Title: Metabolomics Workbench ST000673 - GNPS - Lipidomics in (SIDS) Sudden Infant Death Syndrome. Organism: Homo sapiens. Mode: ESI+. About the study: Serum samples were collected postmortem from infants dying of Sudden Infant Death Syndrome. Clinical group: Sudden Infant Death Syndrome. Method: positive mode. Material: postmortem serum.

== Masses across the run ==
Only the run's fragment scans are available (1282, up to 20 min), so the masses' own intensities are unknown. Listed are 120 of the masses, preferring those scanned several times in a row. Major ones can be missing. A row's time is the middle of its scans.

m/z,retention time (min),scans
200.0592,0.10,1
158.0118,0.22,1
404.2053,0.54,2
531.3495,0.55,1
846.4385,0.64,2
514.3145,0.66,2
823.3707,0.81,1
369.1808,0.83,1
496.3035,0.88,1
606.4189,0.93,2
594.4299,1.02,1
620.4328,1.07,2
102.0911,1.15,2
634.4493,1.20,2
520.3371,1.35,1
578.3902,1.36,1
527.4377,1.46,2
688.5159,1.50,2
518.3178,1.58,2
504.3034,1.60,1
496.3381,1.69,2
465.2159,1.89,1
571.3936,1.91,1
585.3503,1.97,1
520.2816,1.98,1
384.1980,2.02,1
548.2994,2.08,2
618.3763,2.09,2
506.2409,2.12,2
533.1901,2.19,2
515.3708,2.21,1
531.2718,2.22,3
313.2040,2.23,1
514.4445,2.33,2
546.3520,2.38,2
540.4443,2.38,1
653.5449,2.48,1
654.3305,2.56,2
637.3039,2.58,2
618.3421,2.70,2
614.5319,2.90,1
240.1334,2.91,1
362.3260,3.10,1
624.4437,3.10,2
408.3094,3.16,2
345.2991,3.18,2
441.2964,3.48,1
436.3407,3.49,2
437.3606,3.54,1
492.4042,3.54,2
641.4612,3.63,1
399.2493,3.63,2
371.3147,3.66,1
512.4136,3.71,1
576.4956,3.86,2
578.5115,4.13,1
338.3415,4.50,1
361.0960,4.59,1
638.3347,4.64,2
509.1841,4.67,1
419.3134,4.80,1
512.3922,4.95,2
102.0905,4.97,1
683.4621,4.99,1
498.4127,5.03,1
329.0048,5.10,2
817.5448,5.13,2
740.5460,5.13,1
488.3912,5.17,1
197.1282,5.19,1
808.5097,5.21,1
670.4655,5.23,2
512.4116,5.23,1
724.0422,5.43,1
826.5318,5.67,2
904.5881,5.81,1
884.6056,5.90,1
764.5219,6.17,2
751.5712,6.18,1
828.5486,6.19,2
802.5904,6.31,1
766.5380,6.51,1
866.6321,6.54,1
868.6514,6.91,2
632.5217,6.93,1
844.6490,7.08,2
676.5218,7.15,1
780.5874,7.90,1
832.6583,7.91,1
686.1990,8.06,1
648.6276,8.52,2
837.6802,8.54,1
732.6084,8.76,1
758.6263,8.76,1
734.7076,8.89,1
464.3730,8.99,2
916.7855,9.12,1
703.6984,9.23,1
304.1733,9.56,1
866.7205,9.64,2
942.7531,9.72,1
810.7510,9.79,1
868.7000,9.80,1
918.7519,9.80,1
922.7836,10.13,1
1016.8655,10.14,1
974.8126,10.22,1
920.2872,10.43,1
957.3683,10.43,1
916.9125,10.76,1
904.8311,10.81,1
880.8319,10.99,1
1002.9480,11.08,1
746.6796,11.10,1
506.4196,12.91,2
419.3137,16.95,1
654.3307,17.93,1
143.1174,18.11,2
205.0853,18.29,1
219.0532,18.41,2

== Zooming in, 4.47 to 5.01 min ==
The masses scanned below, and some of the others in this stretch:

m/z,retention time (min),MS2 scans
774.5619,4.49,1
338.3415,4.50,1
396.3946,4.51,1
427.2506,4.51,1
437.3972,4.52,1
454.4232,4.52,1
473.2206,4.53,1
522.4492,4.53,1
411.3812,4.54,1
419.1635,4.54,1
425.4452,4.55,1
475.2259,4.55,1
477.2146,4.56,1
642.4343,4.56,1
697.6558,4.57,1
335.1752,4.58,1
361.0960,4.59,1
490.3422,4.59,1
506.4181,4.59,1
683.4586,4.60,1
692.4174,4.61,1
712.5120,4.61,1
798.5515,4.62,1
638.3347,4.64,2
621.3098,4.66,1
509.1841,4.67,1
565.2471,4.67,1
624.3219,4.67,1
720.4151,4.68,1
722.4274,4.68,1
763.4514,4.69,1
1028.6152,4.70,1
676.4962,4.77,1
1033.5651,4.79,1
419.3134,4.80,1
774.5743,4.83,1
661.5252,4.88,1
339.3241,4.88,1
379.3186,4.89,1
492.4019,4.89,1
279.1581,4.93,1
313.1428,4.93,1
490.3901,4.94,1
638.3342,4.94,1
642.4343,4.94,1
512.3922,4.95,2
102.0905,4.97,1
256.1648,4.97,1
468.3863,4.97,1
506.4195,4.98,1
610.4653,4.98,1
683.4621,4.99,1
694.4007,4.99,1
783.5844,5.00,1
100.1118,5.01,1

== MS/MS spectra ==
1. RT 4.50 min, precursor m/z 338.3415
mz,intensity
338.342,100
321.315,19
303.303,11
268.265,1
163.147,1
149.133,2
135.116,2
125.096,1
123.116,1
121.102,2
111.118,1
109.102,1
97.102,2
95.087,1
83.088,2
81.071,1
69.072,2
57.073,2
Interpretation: Ion formula C22H44NO+; adduct and structure open. Class: Fatty Acyls.
Annotated peaks: 338.342 C22H44NO+ (precursor); 321.315 C22H41O+; 303.303 C22H39+; 268.265 C17H34NO+; 149.133 C11H17+; 135.116 C10H15+; 125.096 C8H13O+; 123.116 C9H15+; 121.102 C9H13+; 109.102 C8H13+; 97.102 C7H13+

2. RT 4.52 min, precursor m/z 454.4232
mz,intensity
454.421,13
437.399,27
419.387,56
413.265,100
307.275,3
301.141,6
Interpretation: Ion C28H56NO3+, likely [M+NH4]+ of C28H52O3; structure open. Much of the strong signal is not assigned to this ion.

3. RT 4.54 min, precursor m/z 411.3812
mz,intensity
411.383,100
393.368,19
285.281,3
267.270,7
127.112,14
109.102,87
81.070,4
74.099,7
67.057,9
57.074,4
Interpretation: Tentative composition C26H51O3+. This ion alone may not settle the call.
Annotated peaks: 411.383 C26H51O3+ (precursor); 267.270 C18H35O+; 127.112 C8H15O+; 109.102 C8H13+; 81.070 C6H9+

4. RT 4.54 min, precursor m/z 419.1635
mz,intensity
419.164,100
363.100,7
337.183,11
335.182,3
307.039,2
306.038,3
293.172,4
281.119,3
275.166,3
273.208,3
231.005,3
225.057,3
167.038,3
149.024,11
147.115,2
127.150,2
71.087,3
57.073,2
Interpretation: Neutral losses: C4H8 to 363.100. No formula scored well. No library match.

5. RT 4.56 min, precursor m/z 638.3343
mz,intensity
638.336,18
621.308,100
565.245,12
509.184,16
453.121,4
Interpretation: Tentative composition C33H54NO7P2+.
Annotated peaks: 638.336 C33H54NO7P2+ (precursor); 621.308 C33H51O7P2+; 565.245 C29H43O7P2+; 509.184 C25H35O7P2+; 453.121 C21H27O7P2+
Possible structures for C33H50O7P2 [M+NH4]+ (probability): CC(C)(C)c1ccc(OP2OCC3(CO2)COP(=O)(Oc2ccc(C(C)(C)C)cc2C(C)(C)C)OC3)c(C(C)(C)C)c1 (35%); something else (65%)

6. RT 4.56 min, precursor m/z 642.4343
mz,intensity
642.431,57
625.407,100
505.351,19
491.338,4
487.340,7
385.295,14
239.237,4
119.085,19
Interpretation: Neutral losses: NH3 to 625.407. Tentative formulas, best first: C38H60NO7+, score 0.78. Under C38H60NO7+: fragment formulas: 625.407 C38H57O7+, 505.351 C30H49O6+, 491.338 C29H47O6+, 487.340 C30H47O5+, 385.295 C22H41O5+, 239.237 C16H31O+, 119.085 C9H11+. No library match.

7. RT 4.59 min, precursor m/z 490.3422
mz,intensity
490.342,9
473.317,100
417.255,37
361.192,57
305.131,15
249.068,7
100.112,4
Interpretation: Tentative composition C29H49NO3P+.
Annotated peaks: 490.342 C29H49NO3P+ (precursor); 473.317 C29H46O3P+; 417.255 C25H38O3P+; 361.192 C21H30O3P+; 305.131 C17H22O3P+

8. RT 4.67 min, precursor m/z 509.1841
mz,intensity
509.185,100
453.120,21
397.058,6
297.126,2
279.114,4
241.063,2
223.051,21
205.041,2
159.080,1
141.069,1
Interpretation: Reads as metal adduct ion.

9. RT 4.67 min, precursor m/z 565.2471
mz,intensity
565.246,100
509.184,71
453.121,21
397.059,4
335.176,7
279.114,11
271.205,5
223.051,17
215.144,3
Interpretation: Tentative composition C29H43O7P2+.
Annotated peaks: 565.246 C29H43O7P2+ (precursor); 509.184 C25H35O7P2+; 453.121 C21H27O7P2+; 397.059 C17H19O7P2+; 279.114 C15H20O3P+; 271.205 C19H27O+; 223.051 C11H12O3P+

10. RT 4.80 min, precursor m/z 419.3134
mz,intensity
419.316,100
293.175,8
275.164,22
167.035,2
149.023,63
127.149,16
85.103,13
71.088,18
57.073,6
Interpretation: Likely Diisononyl phthalate, CC(C)CCCCCCOC(=O)c1ccccc1C(=O)OCCCCCCC(C)C or a close isomer (C26H42O4, [M+H]+). Class: Benzene and substituted derivatives.
Annotated peaks: 419.316 C26H43O4+ (precursor); 293.175 C17H25O4+; 275.164 C17H23O3+; 149.023 C8H5O3+; 127.149 C9H19+
Possible structures for C26H42O4 [M+H]+ (probability): Diisononyl phthalate, CC(C)CCCCCCOC(=O)c1ccccc1C(=O)OCCCCCCC(C)C (42%); Bis(3,5,5-trimethylhexyl) phthalate, CC(CCOC(=O)c1ccccc1C(=O)OCCC(C)CC(C)(C)C)CC(C)(C)C (8%); something else (50%)

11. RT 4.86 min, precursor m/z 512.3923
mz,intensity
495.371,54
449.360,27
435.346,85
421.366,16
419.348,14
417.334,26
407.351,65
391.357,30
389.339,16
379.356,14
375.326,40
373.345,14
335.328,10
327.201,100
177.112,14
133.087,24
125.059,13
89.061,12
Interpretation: Tentative composition C29H54NO6+.
Annotated peaks: 495.371 C29H51O6+; 449.360 C28H49O4+; 435.346 C27H47O4+; 421.366 C27H49O3+; 417.334 C27H45O3+; 407.351 C26H47O3+; 391.357 C26H47O2+; 389.339 C26H45O2+; 379.356 C25H47O2+; 375.326 C25H43O2+; 373.345 C26H45O+; 125.059 C7H9O2+

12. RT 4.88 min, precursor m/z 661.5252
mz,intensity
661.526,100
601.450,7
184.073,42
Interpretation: Ion C36H74N2O6P+, likely [M+H]+ of C36H73N2O6P; structure open.
Annotated peaks: 661.526 C36H74N2O6P+ (precursor); 184.073 C5H15NO4P+

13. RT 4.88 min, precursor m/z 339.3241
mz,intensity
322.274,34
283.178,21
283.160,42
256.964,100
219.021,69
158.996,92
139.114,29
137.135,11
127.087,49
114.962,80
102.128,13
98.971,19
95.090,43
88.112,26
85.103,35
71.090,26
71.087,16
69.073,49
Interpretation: Fragments with one fitting formula: 102.128 C6H16N+, 88.112 C5H14N+. No formula scored well. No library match.

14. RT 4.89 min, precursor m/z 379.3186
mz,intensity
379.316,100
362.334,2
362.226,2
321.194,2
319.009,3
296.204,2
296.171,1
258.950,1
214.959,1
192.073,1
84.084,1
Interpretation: Tentative composition C22H44NaO3+. This ion alone may not settle the call.

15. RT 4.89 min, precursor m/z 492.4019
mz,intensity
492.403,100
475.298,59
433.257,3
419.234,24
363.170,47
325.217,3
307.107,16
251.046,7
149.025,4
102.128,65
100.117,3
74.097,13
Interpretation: Fragments with one fitting formula: 102.128 C6H16N+, 74.097 C4H12N+. No formula scored well. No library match.

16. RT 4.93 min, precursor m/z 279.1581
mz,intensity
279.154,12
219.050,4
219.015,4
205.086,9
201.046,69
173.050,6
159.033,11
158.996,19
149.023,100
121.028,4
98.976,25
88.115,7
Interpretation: Likely calcium adduct ion: CaC10H27N2O4+.

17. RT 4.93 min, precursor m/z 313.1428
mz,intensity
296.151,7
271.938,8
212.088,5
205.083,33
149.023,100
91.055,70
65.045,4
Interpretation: [M+H]+ of C19H20O4; a weak lead is Benzyl butyl phthalate, CCCCOC(=O)c1ccccc1C(=O)OCc1ccccc1 or something close to it. The call may need more than this one scan.
Annotated peaks: 149.023 C8H5O3+; 91.055 C7H7+

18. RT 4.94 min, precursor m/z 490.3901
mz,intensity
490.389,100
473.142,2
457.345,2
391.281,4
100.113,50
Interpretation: Ion C30H52NO4+, likely [M+H]+ of C30H51NO4; structure open.
Annotated peaks: 490.389 C30H52NO4+ (precursor); 100.113 C6H14N+

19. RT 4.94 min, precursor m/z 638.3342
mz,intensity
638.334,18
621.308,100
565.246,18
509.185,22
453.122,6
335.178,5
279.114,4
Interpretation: Tentative composition C33H54NO7P2+.
Annotated peaks: 638.334 C33H54NO7P2+ (precursor); 621.308 C33H51O7P2+; 565.246 C29H43O7P2+; 509.185 C25H35O7P2+; 453.122 C21H27O7P2+
Possible structures for C33H50O7P2 [M+NH4]+ (probability): CC(C)(C)c1ccc(OP2OCC3(CO2)COP(=O)(Oc2ccc(C(C)(C)C)cc2C(C)(C)C)OC3)c(C(C)(C)C)c1 (35%); something else (65%)

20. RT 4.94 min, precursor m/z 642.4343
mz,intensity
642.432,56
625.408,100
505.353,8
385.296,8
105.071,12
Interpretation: Tentative composition C38H60NO7+.
Annotated peaks: 642.432 C38H60NO7+ (precursor); 625.408 C38H57O7+; 505.353 C30H49O6+; 385.296 C22H41O5+
Possible structures for C38H56O7 [M+NH4]+ (probability): CCCCCCCCCCCCCCCC(=O)OCC(O)C1OC(c2ccc(C)cc2)OC2COC(c3ccc(C)cc3)OC21 (in silico) (10%); something else (90%)

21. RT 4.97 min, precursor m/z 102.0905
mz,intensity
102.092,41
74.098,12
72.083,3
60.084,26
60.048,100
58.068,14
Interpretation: Tentative composition C5H12NO+.

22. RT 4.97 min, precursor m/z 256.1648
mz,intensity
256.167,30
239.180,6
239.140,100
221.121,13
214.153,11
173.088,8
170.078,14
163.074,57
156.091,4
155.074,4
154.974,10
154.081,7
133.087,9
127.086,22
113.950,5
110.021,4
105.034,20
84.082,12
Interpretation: Tentative formulas, best first: C12H22N3O3+, score 0.90. The first would be C12H21N3O3 as [M+H]+. Under C12H22N3O3+: assigned ions: 239.140 C12H19N2O3+, 127.086 C6H11N2O+, 105.034 C7H5O+, 84.082 C5H10N+. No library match.

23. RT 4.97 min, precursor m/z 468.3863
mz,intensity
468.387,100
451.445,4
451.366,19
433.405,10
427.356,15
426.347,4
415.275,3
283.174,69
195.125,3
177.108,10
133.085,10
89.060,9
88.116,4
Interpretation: Tentative composition C24H54NO7+. The call may need more than this one scan.
Annotated peaks: 468.387 C24H54NO7+ (precursor); 283.174 C12H27O7+

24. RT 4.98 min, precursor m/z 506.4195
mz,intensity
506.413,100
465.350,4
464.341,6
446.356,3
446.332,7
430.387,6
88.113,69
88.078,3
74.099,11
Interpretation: Fragments with one fitting formula: 88.113 C5H14N+. Tentative formulas, best first: C31H56NO4+, score 0.41. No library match.

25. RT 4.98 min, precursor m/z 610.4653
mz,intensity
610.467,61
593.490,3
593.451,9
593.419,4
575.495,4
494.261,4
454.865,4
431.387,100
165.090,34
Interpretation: Tentative formulas, best first: C35H64NO7+, score 0.35. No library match.

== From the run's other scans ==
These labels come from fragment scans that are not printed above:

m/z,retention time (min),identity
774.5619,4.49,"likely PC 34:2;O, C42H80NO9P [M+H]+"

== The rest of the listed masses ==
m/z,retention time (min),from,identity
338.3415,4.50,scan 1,C22H44NO+
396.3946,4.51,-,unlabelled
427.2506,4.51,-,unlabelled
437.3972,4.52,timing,probably [M+H]+ of the molecule that gives 454.4232 (C28H52O3)
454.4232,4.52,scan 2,probably C28H52O3 [M+NH4]+ (the spectrum may be mixed)
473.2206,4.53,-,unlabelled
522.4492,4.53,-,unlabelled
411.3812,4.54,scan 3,tentatively C26H51O3+
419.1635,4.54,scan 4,unlabelled
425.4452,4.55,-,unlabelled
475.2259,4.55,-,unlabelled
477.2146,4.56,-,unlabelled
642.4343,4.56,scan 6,unlabelled
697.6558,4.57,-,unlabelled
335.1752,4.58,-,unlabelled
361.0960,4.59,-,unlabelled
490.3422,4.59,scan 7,tentatively C29H49NO3P+
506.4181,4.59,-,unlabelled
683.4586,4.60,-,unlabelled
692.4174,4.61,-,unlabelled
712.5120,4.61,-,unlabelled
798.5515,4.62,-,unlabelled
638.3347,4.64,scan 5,tentatively C33H54NO7P2+
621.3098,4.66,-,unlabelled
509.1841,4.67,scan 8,probably a metal adduct ion
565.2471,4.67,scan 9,tentatively C29H43O7P2+
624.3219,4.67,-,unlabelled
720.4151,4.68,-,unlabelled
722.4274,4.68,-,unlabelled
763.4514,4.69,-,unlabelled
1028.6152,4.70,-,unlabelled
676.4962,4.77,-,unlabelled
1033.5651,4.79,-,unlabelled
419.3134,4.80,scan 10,"likely Diisononyl phthalate or an isomer, C26H42O4 [M+H]+, usually a lab contaminant"
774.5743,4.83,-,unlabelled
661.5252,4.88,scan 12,probably C36H73N2O6P [M+H]+
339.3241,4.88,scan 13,unlabelled
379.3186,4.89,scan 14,tentatively C22H44NaO3+
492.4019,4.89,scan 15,unlabelled
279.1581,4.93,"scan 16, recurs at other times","probably a calcium adduct ion (perhaps background, or a peak's tail)"
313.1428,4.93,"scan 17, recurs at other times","tentatively Benzyl butyl phthalate or an isomer, C19H20O4 [M+H]+, usually a lab contaminant (perhaps background, or a peak's tail)"
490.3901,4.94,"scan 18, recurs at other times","probably C30H51NO4 [M+H]+ (perhaps background, or a peak's tail)"
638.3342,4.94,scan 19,tentatively C33H54NO7P2+
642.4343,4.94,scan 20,tentatively C38H60NO7+
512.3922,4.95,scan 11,tentatively C29H54NO6+
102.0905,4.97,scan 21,tentatively C5H12NO+
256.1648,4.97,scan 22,unlabelled
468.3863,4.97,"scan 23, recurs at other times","tentatively C24H54NO7+ (perhaps background, or a peak's tail)"
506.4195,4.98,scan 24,unlabelled
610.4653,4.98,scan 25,unlabelled
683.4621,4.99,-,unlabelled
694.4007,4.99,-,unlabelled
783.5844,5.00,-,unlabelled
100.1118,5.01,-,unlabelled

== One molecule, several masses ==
- At 4.52 min, 2 masses probably come from one molecule, C28H52O3: 454.4232 [M+NH4]+ and 437.3972 [M+H]+.